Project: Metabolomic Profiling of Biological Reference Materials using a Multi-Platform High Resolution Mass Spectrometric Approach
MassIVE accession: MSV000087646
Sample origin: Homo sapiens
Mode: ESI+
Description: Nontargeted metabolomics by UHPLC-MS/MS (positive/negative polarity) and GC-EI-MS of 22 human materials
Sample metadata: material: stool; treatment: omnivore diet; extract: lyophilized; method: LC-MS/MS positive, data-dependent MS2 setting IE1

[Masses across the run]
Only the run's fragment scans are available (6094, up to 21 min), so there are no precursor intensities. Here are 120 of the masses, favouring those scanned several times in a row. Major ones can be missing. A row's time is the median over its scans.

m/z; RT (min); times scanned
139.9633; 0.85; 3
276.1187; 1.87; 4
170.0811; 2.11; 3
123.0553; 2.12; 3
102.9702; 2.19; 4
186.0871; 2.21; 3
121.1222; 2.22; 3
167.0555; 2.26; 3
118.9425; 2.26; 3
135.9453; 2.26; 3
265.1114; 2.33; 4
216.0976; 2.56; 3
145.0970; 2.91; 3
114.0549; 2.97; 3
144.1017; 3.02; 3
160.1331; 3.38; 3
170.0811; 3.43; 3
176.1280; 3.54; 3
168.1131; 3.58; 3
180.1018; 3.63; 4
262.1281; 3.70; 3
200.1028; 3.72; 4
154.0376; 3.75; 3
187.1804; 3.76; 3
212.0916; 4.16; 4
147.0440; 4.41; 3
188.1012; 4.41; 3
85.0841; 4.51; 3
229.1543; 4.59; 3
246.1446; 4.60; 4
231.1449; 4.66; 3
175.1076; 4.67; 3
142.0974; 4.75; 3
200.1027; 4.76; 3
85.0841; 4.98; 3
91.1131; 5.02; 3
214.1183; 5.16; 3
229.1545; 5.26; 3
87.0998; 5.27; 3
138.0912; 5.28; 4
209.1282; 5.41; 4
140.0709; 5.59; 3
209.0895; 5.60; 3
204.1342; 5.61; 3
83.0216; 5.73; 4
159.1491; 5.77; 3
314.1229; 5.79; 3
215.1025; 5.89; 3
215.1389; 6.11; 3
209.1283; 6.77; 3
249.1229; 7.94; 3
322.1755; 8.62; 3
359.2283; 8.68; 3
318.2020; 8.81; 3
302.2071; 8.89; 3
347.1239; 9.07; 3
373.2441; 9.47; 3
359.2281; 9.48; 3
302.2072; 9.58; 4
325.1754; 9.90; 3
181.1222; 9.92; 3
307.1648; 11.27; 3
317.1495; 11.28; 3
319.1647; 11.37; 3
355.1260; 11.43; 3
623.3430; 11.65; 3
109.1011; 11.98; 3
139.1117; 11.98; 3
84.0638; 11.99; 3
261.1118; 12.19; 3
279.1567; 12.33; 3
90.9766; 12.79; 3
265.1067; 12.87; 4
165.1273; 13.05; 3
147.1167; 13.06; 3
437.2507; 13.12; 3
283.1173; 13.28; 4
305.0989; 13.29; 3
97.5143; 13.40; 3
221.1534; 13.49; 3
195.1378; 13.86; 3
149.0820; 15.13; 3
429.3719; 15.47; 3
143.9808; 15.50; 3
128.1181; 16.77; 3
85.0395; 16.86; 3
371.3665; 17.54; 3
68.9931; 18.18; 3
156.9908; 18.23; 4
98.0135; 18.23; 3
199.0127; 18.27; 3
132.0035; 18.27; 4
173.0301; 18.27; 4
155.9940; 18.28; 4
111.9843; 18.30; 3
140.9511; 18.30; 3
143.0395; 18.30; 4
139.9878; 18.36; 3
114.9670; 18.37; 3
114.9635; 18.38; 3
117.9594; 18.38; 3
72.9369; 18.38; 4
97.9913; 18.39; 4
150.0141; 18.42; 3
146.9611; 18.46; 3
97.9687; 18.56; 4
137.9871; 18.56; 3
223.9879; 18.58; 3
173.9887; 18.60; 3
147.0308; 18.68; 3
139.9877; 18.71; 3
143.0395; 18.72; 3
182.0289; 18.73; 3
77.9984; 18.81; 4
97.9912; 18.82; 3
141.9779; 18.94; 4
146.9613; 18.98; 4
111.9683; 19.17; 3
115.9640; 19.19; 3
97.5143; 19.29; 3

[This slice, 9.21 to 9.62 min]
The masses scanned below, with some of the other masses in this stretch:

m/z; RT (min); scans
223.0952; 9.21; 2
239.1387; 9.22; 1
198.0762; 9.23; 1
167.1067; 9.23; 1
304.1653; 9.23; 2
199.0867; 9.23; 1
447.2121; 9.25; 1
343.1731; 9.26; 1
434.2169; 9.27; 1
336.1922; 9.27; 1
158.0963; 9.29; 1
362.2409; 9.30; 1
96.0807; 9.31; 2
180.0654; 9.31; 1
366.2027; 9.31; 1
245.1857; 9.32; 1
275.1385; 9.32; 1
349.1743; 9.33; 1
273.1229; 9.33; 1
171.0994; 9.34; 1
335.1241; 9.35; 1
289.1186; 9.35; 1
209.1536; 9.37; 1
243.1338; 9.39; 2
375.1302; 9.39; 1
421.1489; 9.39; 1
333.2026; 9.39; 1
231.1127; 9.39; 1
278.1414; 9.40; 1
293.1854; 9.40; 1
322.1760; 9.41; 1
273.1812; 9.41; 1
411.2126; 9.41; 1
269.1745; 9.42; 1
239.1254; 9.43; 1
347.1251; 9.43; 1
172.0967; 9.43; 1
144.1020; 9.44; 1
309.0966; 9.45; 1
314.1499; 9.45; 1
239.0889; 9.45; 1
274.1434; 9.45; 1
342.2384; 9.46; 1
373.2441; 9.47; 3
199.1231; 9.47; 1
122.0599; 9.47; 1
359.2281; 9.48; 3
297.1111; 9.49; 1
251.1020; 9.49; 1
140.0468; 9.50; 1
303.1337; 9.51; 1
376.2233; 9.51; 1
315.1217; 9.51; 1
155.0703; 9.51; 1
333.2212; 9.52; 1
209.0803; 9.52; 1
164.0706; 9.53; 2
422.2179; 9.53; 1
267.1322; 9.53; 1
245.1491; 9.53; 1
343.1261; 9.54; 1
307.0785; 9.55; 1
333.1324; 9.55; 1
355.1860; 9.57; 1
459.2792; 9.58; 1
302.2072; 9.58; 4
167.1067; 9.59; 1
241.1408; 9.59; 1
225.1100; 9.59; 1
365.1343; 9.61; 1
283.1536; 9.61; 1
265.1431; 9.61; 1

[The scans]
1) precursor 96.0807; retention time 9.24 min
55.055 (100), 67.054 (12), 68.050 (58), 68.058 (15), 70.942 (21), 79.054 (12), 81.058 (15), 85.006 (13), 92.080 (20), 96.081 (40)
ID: Ion formula C6H10N+; adduct and structure open. Estimated probability 0.99.
Peaks: m/z 96.081 C6H10N+ (precursor); m/z 79.054 C6H7+ (NH3 lost); m/z 68.050 C4H6N+ (C2H4 lost); m/z 67.054 C5H7+ (CH3N lost); m/z 55.055 C4H7+ (C2H3N lost)

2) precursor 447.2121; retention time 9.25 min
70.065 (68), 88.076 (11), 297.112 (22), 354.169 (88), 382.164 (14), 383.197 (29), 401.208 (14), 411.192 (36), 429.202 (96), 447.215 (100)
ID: Ion formula C23H31N2O7+; adduct and structure open. Estimated probability 0.97.
Peaks: m/z 447.215 C23H31N2O7+ (precursor); m/z 429.202 C23H29N2O6+ (H2O lost); m/z 411.192 C23H27N2O5+ (2 H2O lost); m/z 401.208 C22H29N2O5+ (CH2O2 lost); m/z 383.197 C22H27N2O4+ (CH2O2 + H2O lost); m/z 382.164 C22H24NO5+; m/z 354.169 C21H24NO4+ (C2H7NO3 lost); m/z 297.112 C18H17O4+; m/z 88.076 C4H10NO+; m/z 70.065 C4H8N+

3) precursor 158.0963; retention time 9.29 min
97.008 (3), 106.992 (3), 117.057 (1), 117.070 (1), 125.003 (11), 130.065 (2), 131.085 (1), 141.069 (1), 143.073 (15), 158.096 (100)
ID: Ion formula C11H12N+; adduct and structure open. Estimated probability 0.95.
Peaks: m/z 158.096 C11H12N+ (precursor); m/z 143.073 C10H9N+•; m/z 141.069 C11H9+ (NH3 lost); m/z 131.085 C10H11+ (HCN lost); m/z 130.065 C9H8N+ (C2H4 lost); m/z 117.070 C9H9+ (C2H3N lost)

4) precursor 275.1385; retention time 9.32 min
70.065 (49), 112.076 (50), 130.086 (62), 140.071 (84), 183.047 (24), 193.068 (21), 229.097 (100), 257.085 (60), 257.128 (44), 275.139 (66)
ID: Ion formula probably C15H19N2O3+. Estimated probability 0.63.
Peaks: m/z 275.139 C15H19N2O3+ (precursor); m/z 257.128 C15H17N2O2+ (H2O lost); m/z 229.097 C13H13N2O2+ (C2H6O lost); m/z 140.071 C7H10NO2+; m/z 130.086 C6H12NO2+; m/z 112.076 C6H10NO+; m/z 70.065 C4H8N+

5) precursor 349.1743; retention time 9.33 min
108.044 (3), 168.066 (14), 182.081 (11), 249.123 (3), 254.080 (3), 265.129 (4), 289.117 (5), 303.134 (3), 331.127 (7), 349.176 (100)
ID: Losses from the precursor: C2H6O to 303.134. Low-mass fragments fit 168.066 C8H10NO3+, 108.044 C6H6NO+.

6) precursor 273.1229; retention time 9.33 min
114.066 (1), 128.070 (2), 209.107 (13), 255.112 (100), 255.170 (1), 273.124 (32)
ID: C15H17N2O3+; most likely C15H16N2O3 as [M+H]+. No structure assigned. Estimated probability 0.93.
Peaks: m/z 273.124 C15H17N2O3+ (precursor); m/z 255.112 C15H15N2O2+ (H2O lost); m/z 209.107 C14H13N2+ (CH2O2 + H2O lost)
Candidates for C15H16N2O3 [M+H]+, with the chance of each: 2-morpholin-4-yl-5-pyrrol-1-ylbenzoic acid, O=C(O)c1cc(-n2cccc2)ccc1N1CCOCC1 49%; not listed 51%

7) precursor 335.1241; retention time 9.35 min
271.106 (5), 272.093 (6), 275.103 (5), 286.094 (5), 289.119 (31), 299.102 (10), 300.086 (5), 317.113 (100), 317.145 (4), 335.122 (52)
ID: C16H19N2O6+; most likely C16H18N2O6 as [M+H]+. No structure assigned. Estimated probability 0.74.
Peaks: m/z 335.122 C16H19N2O6+ (precursor); m/z 317.113 C16H17N2O5+ (H2O lost); m/z 300.086 C16H14NO5+ (H2O + NH3 lost); m/z 299.102 C16H15N2O4+ (2 H2O lost); m/z 289.119 C15H17N2O4+ (CH2O2 lost); m/z 275.103 C14H15N2O4+ (C2H4O2 lost)

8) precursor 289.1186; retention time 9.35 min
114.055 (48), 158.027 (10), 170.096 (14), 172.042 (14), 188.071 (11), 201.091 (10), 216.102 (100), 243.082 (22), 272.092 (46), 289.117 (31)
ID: Ion formula C15H17N2O4+; adduct and structure open. Estimated probability 1.00.
Peaks: m/z 289.117 C15H17N2O4+ (precursor); m/z 272.092 C15H14NO4+ (NH3 lost); m/z 216.102 C13H14NO2+ (C2H3NO2 lost); m/z 201.091 C13H13O2+ (C2H4N2O2 lost); m/z 188.071 C11H10NO2+; m/z 170.096 C12H12N+; m/z 114.055 C5H8NO2+

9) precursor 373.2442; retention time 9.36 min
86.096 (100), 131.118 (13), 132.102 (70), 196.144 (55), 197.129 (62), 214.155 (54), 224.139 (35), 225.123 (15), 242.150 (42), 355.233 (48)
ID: C17H33N4O5+; most likely C17H32N4O5 as [M+H]+. No structure assigned. Estimated probability 0.98.
Peaks: m/z 355.233 C17H31N4O4+ (H2O lost); m/z 242.150 C11H20N3O3+; m/z 225.123 C11H17N2O3+; m/z 224.139 C11H18N3O2+; m/z 214.155 C10H20N3O2+; m/z 197.129 C10H17N2O2+; m/z 196.144 C10H18N3O+; m/z 132.102 C6H14NO2+; m/z 131.118 C6H15N2O+; m/z 86.096 C5H12N+
Candidates for C17H32N4O5 [M+H]+, with the chance of each: Gln-Ile-Leu, CCC(C)C(NC(=O)C(N)CCC(N)=O)C(=O)NC(CC(C)C)C(=O)O 13%; Gln-Leu-Leu, CC(C)CC(NC(=O)C(CC(C)C)NC(=O)C(N)CCC(N)=O)C(=O)O 12%; Gln-Leu-Ile, CCC(C)C(NC(=O)C(CC(C)C)NC(=O)C(N)CCC(N)=O)C(=O)O 8%; Gln-Ile-Ile, CCC(C)C(NC(=O)C(NC(=O)C(N)CCC(N)=O)C(C)CC)C(=O)O 6%; not listed 61%

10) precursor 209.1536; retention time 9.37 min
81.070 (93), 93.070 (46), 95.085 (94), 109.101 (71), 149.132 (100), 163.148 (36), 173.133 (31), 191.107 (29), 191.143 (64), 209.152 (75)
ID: Ion formula C13H21O2+; adduct and structure open. Estimated probability 1.00.
Peaks: m/z 209.152 C13H21O2+ (precursor); m/z 191.143 C13H19O+ (H2O lost); m/z 173.133 C13H17+ (2 H2O lost); m/z 163.148 C12H19+ (CH2O2 lost); m/z 149.132 C11H17+ (C2H4O2 lost); m/z 109.101 C8H13+; m/z 95.085 C7H11+; m/z 93.070 C7H9+; m/z 81.070 C6H9+

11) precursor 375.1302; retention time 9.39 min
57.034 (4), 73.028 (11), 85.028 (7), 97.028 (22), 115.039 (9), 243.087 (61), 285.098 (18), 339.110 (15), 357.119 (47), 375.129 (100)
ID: C17H19N4O6+; most likely C17H18N4O6 as [M+H]+. No structure assigned. Estimated probability 0.98. Likely class: Pteridines and derivatives.
Peaks: m/z 375.129 C17H19N4O6+ (precursor); m/z 357.119 C17H17N4O5+ (H2O lost); m/z 285.098 C14H13N4O3+ (C3H6O3 lost); m/z 243.087 C12H11N4O2+; m/z 115.039 C5H7O3+; m/z 97.028 C5H5O2+; m/z 85.028 C4H5O2+; m/z 73.028 C3H5O2+; m/z 57.034 C3H5O+

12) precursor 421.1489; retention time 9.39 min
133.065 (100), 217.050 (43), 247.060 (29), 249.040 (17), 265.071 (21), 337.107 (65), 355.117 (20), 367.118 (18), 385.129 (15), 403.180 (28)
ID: C21H25O9+; most likely C21H24O9 as [M+H]+. No structure assigned. Estimated probability 0.90.
Peaks: m/z 385.129 C21H21O7+ (2 H2O lost); m/z 367.118 C21H19O6+ (3 H2O lost); m/z 355.117 C20H19O6+; m/z 337.107 C20H17O5+; m/z 265.071 C13H13O6+; m/z 249.040 C12H9O6+; m/z 247.060 C13H11O5+; m/z 217.050 C12H9O4+; m/z 133.065 C9H9O+
Candidates for C21H24O9 [M+H]+, with the chance of each: OCC1OC(c2c(O)cc3c(c2O)CCC(c2ccc(O)cc2)O3)C(O)C(O)C1O (in silico) 11%; not listed 89%

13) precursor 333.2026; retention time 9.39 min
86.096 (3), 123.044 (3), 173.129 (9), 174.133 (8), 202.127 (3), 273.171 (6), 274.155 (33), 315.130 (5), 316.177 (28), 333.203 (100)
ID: Losses from the precursor: NH3 to 316.177. Low-mass fragments fit 173.129 C8H17N2O2+, 123.044 C7H7O2+, 86.096 C5H12N+. Formula candidates: C16H25N6O2+, score 0.49.

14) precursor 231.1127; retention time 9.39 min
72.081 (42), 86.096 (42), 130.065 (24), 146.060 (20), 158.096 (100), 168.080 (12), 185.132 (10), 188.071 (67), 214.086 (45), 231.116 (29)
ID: Level 3: C13H14N2O2 | [M+H]+ | Tetrahydroharman-3-carboxylic acid or isomer | CC1NC(C(=O)O)Cc2c1[nH]c1ccccc21. Belongs to Alkaloids and derivatives > Harmala alkaloids.
Peaks: m/z 214.086 C13H12NO2+ (NH3 lost); m/z 188.071 C11H10NO2+ (C2H5N lost); m/z 168.080 C12H10N+ (CH5NO2 lost); m/z 158.096 C11H12N+ (C2H3NO2 lost); m/z 146.060 C9H8NO+ (C4H7NO lost); m/z 130.065 C9H8N+

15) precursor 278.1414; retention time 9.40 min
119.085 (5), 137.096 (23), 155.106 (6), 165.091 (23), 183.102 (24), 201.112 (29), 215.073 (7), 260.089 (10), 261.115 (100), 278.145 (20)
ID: C12H24NO4S+; most likely C12H20O4S as [M+NH4]+. No structure assigned. Estimated probability 0.92.
Peaks: m/z 278.145 C12H24NO4S+ (precursor); m/z 261.115 C12H21O4S+ (NH3 lost); m/z 215.073 C10H15O3S+; m/z 201.112 C10H17O4+ (C2H7NS lost); m/z 183.102 C10H15O3+; m/z 165.091 C10H13O2+; m/z 155.106 C9H15O2+; m/z 137.096 C9H13O+; m/z 119.085 C9H11+

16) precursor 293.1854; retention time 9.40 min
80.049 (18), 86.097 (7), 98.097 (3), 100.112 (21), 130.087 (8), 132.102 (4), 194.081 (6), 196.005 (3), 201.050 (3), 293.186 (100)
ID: Ion formula probably C16H25N2O3+. Estimated probability 0.54.
Peaks: m/z 293.186 C16H25N2O3+ (precursor); m/z 194.081 C10H12NO3+ (C6H13N lost); m/z 132.102 C6H14NO2+; m/z 130.087 C6H12NO2+; m/z 100.112 C6H14N+; m/z 98.097 C6H12N+; m/z 86.097 C5H12N+; m/z 80.049 C5H6N+

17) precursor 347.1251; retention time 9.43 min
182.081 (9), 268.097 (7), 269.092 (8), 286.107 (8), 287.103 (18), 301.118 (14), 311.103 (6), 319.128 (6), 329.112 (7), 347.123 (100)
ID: C17H19N2O6+; most likely C17H18N2O6 as [M+H]+. No structure assigned. Estimated probability 0.80.
Peaks: m/z 347.123 C17H19N2O6+ (precursor); m/z 329.112 C17H17N2O5+ (H2O lost); m/z 319.128 C16H19N2O5+ (CO lost); m/z 311.103 C17H15N2O4+ (2 H2O lost); m/z 301.118 C16H17N2O4+ (CH2O2 lost); m/z 287.103 C15H15N2O4+ (C2H4O2 lost); m/z 286.107 C16H16NO4+ (CH3NO2 lost); m/z 269.092 C15H13N2O3+ (C2H6O3 lost); m/z 268.097 C16H14NO3+ (CH5NO3 lost); m/z 182.081 C9H12NO3+

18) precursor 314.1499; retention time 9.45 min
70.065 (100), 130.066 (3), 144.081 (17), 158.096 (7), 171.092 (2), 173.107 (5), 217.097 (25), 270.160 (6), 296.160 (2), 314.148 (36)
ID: [M+H]+ of C17H19N3O3; probably O=C(O)C1Cc2c([nH]c3ccccc23)CN1C(=O)C1CCCN1 or a near isomer. Estimated probability 0.71.
Peaks: m/z 314.148 C17H20N3O3+ (precursor); m/z 270.160 C16H20N3O+ (CO2 lost); m/z 217.097 C12H13N2O2+ (C5H7NO lost); m/z 173.107 C11H13N2+; m/z 158.096 C11H12N+; m/z 144.081 C10H10N+; m/z 70.065 C4H8N+

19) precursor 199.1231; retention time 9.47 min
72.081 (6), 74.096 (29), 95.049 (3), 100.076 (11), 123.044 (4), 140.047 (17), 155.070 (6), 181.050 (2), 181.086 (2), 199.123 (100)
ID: Low-mass fragments fit 74.096 C4H12N+.

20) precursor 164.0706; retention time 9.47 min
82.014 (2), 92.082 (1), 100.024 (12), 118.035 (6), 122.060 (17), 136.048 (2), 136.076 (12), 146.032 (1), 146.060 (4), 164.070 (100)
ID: Ion formula C9H10NO2+; adduct and structure open. A better scan would help confirm this. Estimated probability 0.98.
Peaks: m/z 164.070 C9H10NO2+ (precursor); m/z 146.060 C9H8NO+ (H2O lost); m/z 136.076 C8H10NO+ (CO lost); m/z 122.060 C7H8NO+ (C2H2O lost)

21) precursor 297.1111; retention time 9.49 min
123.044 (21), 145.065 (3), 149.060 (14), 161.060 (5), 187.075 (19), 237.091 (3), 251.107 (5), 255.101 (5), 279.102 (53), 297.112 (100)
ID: C18H17O4+; most likely C18H16O4 as [M+H]+. No structure assigned. Estimated probability 0.90.
Peaks: m/z 297.112 C18H17O4+ (precursor); m/z 279.102 C18H15O3+ (H2O lost); m/z 255.101 C16H15O3+ (C2H2O lost); m/z 251.107 C17H15O2+ (CH2O2 lost); m/z 237.091 C16H13O2+ (C2H4O2 lost); m/z 187.075 C12H11O2+; m/z 161.060 C10H9O2+; m/z 149.060 C9H9O2+; m/z 145.065 C10H9O+; m/z 123.044 C7H7O2+
Candidates, with the chance of each: Oc1cc(O)cc(C=CC=CC=Cc2cc(O)cc(O)c2)c1 as [M+H]+ 30%; 4'-Hydroxyenterolactone, O=C1OCC(Cc2ccc(O)c(O)c2)C1Cc1cccc(O)c1 as [M+H-H2O]+ 4%; not listed 66%

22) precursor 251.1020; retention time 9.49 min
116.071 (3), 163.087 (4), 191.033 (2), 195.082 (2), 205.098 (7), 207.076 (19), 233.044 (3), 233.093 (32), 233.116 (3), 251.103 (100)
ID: C12H15N2O4+; most likely C12H14N2O4 as [M+H]+. No structure assigned.

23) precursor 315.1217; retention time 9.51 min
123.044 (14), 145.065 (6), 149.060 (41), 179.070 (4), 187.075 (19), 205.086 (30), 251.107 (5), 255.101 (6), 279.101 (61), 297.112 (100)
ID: C18H19O5+; most likely C18H18O5 as [M+H]+. No structure assigned. Estimated probability 0.79.
Peaks: m/z 297.112 C18H17O4+ (H2O lost); m/z 279.101 C18H15O3+ (2 H2O lost); m/z 255.101 C16H15O3+ (C2H4O2 lost); m/z 251.107 C17H15O2+ (CH2O2 + H2O lost); m/z 205.086 C12H13O3+; m/z 187.075 C12H11O2+; m/z 149.060 C9H9O2+; m/z 145.065 C10H9O+; m/z 123.044 C7H7O2+
Candidates for C18H18O5 [M+H]+, with the chance of each: 4-Hydroxyenterolactone, O=C1OCC(Cc2cccc(O)c2)C1Cc1ccc(O)c(O)c1 14%; 4'-Hydroxyenterolactone, O=C1OCC(Cc2ccc(O)c(O)c2)C1Cc1cccc(O)c1 11%; 5-Hydroxyenterolactone, O=C1OCC(Cc2cccc(O)c2)C1Cc1cc(O)cc(O)c1 5%; 2'-Hydroxyenterolactone, O=C1OCC(Cc2cccc(O)c2O)C1Cc1cccc(O)c1 5%; 2-Hydroxyenterolactone, O=C1OCC(Cc2cccc(O)c2)C1Cc1cccc(O)c1O 4%; not listed 61%

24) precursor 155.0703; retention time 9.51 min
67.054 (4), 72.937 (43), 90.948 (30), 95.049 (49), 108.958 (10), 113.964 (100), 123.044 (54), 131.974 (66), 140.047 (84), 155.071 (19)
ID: C8H11O3+; most likely C8H10O3 as [M+H]+. No structure assigned. Some main peaks are unassigned, so the spectrum may be mixed.

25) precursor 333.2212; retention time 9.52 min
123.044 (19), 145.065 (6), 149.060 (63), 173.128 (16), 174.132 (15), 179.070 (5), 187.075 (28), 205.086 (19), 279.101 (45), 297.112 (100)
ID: Ion formula probably C15H30N3O5+. What was isolated is the M+1 isotope of that ion.

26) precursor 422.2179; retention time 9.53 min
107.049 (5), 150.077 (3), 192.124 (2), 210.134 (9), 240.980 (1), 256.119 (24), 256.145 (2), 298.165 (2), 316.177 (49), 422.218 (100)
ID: Ion formula probably C23H28N5O3+. Estimated probability 0.51.
Peaks: m/z 422.218 C23H28N5O3+ (precursor); m/z 316.177 C16H22N5O2+; m/z 256.119 C13H14N5O+; m/z 210.134 C9H16N5O+; m/z 192.124 C9H14N5+; m/z 150.077 C6H8N5+; m/z 107.049 C7H7O+

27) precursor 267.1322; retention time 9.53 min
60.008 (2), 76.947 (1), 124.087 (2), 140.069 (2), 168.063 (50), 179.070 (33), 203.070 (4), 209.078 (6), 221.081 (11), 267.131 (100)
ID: Ion formula probably C11H20N2NaO4+. Estimated probability 0.69.
Peaks: m/z 267.131 C11H20N2NaO4+ (precursor); m/z 209.078 C9H14NaO4+ (C2H6N2 lost); m/z 179.070 C10H11O3+; m/z 168.063 C6H11NNaO3+ (C5H9NO lost)

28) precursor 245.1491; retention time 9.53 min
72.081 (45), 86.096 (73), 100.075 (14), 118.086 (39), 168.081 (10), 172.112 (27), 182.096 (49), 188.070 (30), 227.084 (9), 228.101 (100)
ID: Ion formula C11H21N2O4+; adduct and structure open. A better scan would help confirm this.

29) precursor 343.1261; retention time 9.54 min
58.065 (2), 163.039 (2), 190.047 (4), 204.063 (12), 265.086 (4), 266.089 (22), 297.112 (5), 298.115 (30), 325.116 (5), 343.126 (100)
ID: Losses from the precursor: H2O to 325.116. Low-mass fragments fit 58.065 C3H8N+.

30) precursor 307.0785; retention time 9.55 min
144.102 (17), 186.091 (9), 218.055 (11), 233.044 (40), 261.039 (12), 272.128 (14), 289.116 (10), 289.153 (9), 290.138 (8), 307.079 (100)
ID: Low-mass fragments fit 144.102 C7H14NO2+.

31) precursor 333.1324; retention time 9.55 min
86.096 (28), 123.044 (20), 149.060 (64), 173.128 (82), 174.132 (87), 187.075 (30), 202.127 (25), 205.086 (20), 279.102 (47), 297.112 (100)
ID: Losses from the precursor: 2 H2O to 297.112, 3 H2O to 279.102, C6H10O4 to 187.075. Low-mass fragments fit 173.128 C8H17N2O2+, 123.044 C7H7O2+, 86.096 C5H12N+.

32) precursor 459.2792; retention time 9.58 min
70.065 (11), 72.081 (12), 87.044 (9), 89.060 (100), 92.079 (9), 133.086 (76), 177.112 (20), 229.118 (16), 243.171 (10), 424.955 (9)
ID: Low-mass fragments fit 133.086 C6H13O3+, 89.060 C4H9O2+, 87.044 C4H7O2+, 72.081 C4H10N+, 70.065 C4H8N+.

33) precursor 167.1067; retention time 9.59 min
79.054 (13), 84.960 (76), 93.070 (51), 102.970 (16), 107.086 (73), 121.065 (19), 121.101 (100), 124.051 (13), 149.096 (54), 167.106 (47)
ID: Ion formula C10H15O2+; adduct and structure open. Estimated probability 1.00.
Peaks: m/z 167.106 C10H15O2+ (precursor); m/z 149.096 C10H13O+ (H2O lost); m/z 121.101 C9H13+ (CH2O2 lost); m/z 121.065 C8H9O+ (C2H6O lost); m/z 107.086 C8H11+ (C2H4O2 lost); m/z 93.070 C7H9+ (C3H6O2 lost); m/z 79.054 C6H7+ (C4H8O2 lost)

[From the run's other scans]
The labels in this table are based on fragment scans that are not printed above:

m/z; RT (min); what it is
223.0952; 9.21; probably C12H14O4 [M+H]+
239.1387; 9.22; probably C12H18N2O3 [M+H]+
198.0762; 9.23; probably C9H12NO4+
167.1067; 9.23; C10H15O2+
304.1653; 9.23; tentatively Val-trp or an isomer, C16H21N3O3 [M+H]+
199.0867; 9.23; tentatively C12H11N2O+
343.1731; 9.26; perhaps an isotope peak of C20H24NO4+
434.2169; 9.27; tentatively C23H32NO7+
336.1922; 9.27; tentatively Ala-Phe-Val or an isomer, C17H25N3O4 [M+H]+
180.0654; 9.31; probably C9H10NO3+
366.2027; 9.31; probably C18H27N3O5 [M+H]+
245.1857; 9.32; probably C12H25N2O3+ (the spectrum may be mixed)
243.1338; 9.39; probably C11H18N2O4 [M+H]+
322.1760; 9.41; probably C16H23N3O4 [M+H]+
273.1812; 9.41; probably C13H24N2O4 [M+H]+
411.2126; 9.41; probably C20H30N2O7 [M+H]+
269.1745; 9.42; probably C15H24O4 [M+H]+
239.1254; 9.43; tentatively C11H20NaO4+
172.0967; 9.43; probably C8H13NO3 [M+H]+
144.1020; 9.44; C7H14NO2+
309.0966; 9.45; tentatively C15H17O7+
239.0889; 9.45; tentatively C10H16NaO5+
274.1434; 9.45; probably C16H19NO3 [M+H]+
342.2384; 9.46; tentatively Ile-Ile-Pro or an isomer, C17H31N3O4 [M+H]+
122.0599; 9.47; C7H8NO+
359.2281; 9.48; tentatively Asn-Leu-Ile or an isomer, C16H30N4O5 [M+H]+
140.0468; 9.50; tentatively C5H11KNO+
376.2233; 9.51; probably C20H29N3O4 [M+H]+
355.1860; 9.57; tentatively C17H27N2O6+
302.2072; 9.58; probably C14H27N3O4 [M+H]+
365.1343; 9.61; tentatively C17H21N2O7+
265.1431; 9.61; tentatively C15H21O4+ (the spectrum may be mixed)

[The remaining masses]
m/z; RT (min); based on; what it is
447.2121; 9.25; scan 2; C23H31N2O7+
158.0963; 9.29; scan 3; C11H12N+
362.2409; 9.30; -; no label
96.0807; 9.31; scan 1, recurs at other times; C6H10N+ (perhaps background, or a peak's tail)
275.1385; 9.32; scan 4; tentatively C15H19N2O3+
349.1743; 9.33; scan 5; no label
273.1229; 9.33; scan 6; probably C15H16N2O3 [M+H]+
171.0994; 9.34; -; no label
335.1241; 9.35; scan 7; probably C16H18N2O6 [M+H]+
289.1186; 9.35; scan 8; C15H17N2O4+
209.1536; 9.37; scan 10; C13H21O2+
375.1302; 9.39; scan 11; probably C17H18N4O6 [M+H]+
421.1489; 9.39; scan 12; probably C21H24O9 [M+H]+
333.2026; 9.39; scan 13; no label
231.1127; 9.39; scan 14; tentatively Tetrahydroharman-3-carboxylic acid or an isomer, C13H14N2O2 [M+H]+
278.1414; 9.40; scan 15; probably C12H20O4S [M+NH4]+
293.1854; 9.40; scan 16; tentatively C16H25N2O3+
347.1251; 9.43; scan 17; probably C17H18N2O6 [M+H]+
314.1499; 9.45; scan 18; likely O=C(O)C1Cc2c([nH]c3ccccc23)CN1C(=O)C1CCCN1 or an isomer, C17H19N3O3 [M+H]+
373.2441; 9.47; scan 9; probably C17H32N4O5 [M+H]+
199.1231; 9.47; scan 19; no label
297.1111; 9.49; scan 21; probably C18H16O4 [M+H]+
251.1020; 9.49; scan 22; probably C12H14N2O4 [M+H]+
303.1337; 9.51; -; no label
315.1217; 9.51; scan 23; probably C18H18O5 [M+H]+
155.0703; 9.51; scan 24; probably C8H10O3 [M+H]+ (the spectrum may be mixed)
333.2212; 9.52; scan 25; perhaps an isotope peak of C15H30N3O5+
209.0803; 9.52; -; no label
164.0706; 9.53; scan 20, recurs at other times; probably C9H10NO2+ (perhaps background, or a peak's tail)
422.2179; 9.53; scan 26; tentatively C23H28N5O3+
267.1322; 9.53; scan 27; tentatively C11H20N2NaO4+
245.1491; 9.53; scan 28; probably C11H21N2O4+
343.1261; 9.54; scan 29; no label
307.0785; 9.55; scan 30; no label
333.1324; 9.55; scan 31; no label
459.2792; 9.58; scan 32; no label
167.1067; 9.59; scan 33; C10H15O2+
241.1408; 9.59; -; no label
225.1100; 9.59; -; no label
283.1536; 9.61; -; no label